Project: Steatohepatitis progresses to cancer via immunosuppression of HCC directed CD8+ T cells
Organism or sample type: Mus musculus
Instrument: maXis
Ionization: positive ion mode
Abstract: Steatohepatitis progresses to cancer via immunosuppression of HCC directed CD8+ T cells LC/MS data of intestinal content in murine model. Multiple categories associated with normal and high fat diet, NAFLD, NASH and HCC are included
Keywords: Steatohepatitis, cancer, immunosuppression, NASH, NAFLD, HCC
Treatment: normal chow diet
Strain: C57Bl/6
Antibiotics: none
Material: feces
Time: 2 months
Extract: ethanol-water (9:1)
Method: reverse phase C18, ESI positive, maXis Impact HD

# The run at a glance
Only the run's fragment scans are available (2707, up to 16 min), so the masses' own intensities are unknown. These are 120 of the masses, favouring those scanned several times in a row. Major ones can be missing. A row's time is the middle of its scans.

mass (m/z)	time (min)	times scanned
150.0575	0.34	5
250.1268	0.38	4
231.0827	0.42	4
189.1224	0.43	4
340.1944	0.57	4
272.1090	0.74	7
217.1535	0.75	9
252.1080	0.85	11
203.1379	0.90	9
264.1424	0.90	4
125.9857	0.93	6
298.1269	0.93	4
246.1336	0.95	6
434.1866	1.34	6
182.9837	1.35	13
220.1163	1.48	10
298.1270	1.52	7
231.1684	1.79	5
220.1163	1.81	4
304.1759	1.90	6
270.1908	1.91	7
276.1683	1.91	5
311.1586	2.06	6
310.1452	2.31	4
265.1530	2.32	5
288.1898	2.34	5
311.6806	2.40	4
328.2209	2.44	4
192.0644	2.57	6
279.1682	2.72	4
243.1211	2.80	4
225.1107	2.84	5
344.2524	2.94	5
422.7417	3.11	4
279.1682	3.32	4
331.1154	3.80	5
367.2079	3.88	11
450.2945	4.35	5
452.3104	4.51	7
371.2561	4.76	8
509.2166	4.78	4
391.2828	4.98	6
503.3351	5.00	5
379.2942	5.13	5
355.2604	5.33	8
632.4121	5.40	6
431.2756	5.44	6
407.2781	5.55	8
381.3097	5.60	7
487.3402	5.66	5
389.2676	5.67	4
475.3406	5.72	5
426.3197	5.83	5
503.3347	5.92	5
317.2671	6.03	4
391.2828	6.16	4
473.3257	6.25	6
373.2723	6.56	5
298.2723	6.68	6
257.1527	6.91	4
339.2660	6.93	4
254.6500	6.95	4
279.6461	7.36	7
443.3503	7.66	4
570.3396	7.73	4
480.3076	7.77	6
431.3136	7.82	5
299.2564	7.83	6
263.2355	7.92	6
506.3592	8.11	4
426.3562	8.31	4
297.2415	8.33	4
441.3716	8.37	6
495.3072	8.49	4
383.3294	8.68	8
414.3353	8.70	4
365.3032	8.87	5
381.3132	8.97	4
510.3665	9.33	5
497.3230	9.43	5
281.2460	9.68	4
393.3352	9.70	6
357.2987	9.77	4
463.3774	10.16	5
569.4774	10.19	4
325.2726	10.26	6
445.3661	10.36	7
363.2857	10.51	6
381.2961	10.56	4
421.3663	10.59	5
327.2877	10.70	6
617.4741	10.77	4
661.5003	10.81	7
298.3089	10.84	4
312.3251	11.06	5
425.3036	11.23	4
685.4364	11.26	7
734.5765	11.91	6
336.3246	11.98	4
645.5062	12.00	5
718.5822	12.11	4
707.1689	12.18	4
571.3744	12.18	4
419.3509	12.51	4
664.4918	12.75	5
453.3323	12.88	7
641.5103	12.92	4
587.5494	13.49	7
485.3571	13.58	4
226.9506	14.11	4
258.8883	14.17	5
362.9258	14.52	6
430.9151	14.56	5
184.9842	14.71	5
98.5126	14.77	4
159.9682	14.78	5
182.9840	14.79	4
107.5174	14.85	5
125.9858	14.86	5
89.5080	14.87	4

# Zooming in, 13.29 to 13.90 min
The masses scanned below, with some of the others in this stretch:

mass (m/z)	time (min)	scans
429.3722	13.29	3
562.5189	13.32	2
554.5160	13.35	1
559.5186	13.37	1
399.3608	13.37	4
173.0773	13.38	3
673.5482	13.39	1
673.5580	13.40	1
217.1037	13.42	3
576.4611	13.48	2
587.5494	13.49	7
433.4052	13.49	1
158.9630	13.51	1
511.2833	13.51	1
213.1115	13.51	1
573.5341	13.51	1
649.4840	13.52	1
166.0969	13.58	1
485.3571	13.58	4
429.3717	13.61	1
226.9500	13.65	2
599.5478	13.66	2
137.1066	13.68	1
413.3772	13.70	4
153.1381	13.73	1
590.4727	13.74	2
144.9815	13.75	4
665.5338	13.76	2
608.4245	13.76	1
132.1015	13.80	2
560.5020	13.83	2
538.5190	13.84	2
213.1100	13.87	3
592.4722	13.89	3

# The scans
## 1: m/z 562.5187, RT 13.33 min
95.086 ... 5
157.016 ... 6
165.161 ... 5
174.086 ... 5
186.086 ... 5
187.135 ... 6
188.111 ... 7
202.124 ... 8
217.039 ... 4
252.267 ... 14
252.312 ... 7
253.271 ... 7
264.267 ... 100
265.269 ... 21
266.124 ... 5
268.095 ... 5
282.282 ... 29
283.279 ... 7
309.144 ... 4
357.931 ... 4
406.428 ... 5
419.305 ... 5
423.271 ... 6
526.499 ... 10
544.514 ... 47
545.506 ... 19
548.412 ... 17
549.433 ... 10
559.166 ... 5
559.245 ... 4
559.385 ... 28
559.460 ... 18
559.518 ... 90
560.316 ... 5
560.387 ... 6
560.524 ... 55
Likely the lipid Cer 36:3;O2 (C36H67NO3, [M+H]+). Some main peaks are unassigned, so the spectrum may be mixed.

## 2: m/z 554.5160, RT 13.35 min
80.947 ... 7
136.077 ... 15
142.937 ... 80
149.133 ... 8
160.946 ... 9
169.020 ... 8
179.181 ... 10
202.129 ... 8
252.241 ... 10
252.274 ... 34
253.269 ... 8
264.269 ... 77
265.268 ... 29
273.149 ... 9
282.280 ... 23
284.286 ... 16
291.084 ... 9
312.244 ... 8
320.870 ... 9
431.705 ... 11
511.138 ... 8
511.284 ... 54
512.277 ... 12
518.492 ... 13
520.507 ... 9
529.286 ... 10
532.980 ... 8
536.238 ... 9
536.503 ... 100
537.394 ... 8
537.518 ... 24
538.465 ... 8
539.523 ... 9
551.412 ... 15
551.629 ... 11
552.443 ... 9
Tentatively the lipid Cer 34:1;O3 (C34H67NO4, [M+H]+). Some main peaks are unassigned, so the spectrum may be mixed.

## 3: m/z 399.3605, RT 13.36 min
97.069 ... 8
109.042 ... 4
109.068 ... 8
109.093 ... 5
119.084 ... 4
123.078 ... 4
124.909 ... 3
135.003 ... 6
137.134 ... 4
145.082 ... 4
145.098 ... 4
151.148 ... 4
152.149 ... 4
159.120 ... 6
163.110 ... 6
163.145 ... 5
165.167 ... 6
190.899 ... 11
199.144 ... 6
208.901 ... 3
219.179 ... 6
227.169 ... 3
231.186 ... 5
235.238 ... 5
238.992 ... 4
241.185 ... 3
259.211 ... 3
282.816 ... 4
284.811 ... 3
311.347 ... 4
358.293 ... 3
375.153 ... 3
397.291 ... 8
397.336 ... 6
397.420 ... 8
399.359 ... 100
Composition C28H47O+; not identified further. This scan alone may not settle the call.

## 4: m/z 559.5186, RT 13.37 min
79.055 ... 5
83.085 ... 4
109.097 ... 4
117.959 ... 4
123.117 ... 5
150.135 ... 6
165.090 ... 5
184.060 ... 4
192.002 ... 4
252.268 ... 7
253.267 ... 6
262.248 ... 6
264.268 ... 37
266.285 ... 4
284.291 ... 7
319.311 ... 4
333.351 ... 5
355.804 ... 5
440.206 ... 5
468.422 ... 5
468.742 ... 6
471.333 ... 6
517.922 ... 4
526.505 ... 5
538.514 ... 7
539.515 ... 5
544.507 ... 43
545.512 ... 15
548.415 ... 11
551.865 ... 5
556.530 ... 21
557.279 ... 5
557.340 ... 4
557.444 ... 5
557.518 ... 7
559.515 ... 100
Best ion formula, uncertain: C34H68N2NaO2+. This ion alone may not settle the call.

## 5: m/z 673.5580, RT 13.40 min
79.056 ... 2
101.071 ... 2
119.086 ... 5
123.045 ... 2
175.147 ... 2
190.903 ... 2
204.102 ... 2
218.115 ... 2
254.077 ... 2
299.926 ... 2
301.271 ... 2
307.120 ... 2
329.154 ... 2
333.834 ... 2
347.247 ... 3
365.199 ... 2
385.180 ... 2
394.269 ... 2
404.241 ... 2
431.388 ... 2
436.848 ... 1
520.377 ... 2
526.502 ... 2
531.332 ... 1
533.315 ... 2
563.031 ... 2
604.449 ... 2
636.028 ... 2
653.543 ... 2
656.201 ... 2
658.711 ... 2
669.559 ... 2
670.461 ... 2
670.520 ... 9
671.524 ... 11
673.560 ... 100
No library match. No formula scored well. Fragments with one fitting formula: 123.045 C7H7O2+, 119.086 C9H11+, 101.071 C4H9N2O+.

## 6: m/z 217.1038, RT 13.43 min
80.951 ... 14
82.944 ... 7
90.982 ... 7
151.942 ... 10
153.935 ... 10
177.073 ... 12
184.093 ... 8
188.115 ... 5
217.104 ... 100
Likely inorganic or metal-containing ion. This scan alone may not settle the call. Estimated probability 0.78.

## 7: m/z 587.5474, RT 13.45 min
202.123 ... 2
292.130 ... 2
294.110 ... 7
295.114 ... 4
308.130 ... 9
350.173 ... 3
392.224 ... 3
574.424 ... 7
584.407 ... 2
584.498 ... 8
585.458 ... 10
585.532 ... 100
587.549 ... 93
Composition C36H72N2NaO2+; not identified further. This ion alone may not settle the call.

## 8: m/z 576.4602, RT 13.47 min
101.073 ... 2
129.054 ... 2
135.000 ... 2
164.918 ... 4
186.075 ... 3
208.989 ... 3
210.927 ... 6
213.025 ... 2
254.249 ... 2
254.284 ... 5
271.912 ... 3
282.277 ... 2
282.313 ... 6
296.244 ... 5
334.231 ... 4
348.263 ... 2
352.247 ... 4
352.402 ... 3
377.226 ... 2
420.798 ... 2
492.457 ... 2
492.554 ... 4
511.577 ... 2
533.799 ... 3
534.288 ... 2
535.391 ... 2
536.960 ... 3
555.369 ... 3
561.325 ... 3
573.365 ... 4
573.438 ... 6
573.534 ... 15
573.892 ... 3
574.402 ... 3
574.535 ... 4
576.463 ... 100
Best ion formula, uncertain: C33H63NNaO5+. This ion alone may not settle the call.

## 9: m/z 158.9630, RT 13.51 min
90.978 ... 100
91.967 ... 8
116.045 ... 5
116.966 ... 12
Likely salt cluster ion. This scan alone may not settle the call. Estimated probability 0.95.

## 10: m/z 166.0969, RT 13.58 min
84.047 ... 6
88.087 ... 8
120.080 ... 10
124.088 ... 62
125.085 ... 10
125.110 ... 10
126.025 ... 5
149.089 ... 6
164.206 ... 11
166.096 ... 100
Best ion formula, uncertain: C8H12N3O+. This scan alone may not settle the call.

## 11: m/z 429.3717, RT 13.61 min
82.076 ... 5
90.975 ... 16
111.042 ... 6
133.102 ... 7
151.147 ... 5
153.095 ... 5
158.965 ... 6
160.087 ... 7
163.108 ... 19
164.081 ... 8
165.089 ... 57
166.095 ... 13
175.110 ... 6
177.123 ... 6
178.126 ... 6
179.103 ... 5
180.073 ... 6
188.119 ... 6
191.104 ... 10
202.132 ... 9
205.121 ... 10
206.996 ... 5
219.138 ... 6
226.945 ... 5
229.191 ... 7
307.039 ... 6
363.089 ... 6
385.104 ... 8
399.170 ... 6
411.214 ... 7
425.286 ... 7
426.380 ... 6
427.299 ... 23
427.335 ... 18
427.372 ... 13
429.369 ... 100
Composition C29H49O2+; not identified further. This scan alone may not settle the call. Some main peaks are unassigned, so the spectrum may be mixed.

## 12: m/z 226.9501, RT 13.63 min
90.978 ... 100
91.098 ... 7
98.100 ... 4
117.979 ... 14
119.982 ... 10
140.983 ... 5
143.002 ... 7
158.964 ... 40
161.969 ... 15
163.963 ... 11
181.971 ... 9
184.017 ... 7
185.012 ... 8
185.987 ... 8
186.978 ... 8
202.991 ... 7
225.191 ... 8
Likely salt cluster ion. Estimated probability 0.80.

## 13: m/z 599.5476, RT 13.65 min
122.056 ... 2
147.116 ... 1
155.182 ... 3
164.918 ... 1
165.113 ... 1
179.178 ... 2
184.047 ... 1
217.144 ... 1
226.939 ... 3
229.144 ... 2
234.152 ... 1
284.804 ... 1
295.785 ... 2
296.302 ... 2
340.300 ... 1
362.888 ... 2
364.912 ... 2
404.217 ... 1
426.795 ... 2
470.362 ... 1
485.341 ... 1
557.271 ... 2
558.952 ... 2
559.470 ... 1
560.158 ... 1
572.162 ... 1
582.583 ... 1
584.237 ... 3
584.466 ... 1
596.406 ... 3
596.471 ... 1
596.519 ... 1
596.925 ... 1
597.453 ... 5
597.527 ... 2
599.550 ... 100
Best ion formula, uncertain: C37H72N2NaO2+. This ion alone may not settle the call.

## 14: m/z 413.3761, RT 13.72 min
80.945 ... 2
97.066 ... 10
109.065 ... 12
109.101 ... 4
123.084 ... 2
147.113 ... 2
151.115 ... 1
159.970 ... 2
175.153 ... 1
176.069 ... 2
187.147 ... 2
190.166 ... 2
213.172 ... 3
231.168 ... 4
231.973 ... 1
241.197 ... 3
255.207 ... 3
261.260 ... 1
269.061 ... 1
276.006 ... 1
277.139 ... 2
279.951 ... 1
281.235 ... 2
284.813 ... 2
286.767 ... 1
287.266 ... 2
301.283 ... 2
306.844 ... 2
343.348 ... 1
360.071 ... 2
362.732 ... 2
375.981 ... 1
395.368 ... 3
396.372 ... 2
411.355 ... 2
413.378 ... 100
Composition C29H49O+; not identified further.

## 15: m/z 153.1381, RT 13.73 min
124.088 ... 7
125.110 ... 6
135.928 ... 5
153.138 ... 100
Best ion formula, uncertain: C9H17N2+. This scan alone may not settle the call.

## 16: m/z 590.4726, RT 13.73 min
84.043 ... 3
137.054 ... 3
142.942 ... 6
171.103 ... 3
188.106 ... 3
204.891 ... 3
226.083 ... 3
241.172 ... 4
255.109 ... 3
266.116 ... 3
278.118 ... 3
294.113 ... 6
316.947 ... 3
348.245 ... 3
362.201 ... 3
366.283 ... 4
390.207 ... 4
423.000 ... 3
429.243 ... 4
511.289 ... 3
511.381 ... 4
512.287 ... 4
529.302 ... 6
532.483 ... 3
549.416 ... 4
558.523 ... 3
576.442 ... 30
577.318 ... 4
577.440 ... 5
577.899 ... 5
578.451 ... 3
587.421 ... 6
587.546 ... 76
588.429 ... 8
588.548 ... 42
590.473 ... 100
Composition C34H65NNaO5+; not identified further. This ion alone may not settle the call. Some main peaks are unassigned, so the spectrum may be mixed.

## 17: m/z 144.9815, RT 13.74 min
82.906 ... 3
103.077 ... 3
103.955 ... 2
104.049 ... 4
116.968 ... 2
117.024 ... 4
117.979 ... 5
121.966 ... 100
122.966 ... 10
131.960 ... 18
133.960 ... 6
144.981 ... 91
Likely inorganic or metal-containing ion. Estimated probability 0.80.

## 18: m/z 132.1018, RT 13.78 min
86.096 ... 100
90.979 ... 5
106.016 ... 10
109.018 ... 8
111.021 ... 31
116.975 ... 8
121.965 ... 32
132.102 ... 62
C6H14NO2+; most likely C6H13NO2 as [M+H]+. No structure assigned. This scan alone may not settle the call. Estimated probability 0.83.
Structure candidates for C6H13NO2 [M+H]+, most likely first: Isoleucine, CCC(C)C(N)C(=O)O: 0.23; Leucine, CC(C)CC(N)C(=O)O: 0.05; not listed: 0.72
Peaks: 132.102 = C6H14NO2+ (precursor); 86.096 = C5H12N+ loss of CH2O2

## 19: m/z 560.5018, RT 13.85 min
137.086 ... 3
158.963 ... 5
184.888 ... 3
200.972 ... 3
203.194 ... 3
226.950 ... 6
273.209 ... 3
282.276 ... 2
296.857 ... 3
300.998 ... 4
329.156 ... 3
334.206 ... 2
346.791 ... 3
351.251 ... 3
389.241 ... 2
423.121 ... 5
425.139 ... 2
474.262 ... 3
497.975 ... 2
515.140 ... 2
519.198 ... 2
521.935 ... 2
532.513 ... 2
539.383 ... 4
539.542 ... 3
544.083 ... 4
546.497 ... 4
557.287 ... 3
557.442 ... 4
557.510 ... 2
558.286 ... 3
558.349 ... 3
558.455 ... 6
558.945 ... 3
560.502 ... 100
Best ion formula, uncertain: C36H66NO3+. This scan alone may not settle the call.

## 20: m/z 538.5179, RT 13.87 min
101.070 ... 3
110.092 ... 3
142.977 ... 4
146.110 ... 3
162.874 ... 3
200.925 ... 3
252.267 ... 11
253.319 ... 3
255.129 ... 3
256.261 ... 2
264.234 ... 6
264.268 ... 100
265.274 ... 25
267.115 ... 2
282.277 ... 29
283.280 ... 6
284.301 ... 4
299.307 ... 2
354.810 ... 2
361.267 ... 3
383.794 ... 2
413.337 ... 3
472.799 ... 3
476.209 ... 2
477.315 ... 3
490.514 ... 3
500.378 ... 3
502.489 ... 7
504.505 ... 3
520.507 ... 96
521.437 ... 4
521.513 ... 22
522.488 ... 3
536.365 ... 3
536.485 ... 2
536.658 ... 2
The fragments point to ceramide: Cer 18:1;O2/16:0, C34H67NO3, [M+H]+. Double-bond positions are not determined.
Peaks: 520.507 = C34H66NO2+ loss of H2O; 282.277 = C18H36NO+; 264.268 = C18H34N+; 252.267 = C17H34N+

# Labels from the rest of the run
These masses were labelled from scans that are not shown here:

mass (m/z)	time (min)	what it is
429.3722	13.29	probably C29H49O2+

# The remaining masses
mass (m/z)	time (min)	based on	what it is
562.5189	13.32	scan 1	likely Cer 36:3;O2, C36H67NO3 [M+H]+ (the spectrum may be mixed)
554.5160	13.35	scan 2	tentatively Cer 34:1;O3, C34H67NO4 [M+H]+ (the spectrum may be mixed)
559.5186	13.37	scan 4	tentatively C34H68N2NaO2+
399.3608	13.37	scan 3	probably C28H47O+
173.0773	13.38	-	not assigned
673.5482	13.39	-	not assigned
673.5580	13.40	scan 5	not assigned
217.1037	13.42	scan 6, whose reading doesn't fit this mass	not assigned
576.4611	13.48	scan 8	tentatively C33H63NNaO5+
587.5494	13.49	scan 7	probably C36H72N2NaO2+
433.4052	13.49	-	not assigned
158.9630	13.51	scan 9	probably a salt cluster ion
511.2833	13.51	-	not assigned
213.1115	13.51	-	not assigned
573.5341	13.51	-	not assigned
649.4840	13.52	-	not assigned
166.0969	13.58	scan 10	tentatively C8H12N3O+
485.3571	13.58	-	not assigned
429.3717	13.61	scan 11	probably C29H49O2+ (the spectrum may be mixed)
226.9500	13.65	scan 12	probably a salt cluster ion
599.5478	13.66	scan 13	tentatively C37H72N2NaO2+
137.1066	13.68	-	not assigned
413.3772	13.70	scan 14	probably C29H49O+
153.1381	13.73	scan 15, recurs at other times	tentatively C9H17N2+ (perhaps background, or a peak's tail)
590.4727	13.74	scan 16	probably C34H65NNaO5+ (the spectrum may be mixed)
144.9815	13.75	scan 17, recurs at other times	probably an inorganic or metal-containing ion (perhaps background, or a peak's tail)
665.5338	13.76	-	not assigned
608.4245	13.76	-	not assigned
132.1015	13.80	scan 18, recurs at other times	probably C6H13NO2 [M+H]+ (perhaps background, or a peak's tail)
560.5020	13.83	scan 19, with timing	tentatively C36H66NO3+, though it may just be [M+Na]+ of the molecule that gives 538.5190 (Cer 18:1;O2/16:0)
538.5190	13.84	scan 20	Cer 18:1;O2/16:0, C34H67NO3 [M+H]+
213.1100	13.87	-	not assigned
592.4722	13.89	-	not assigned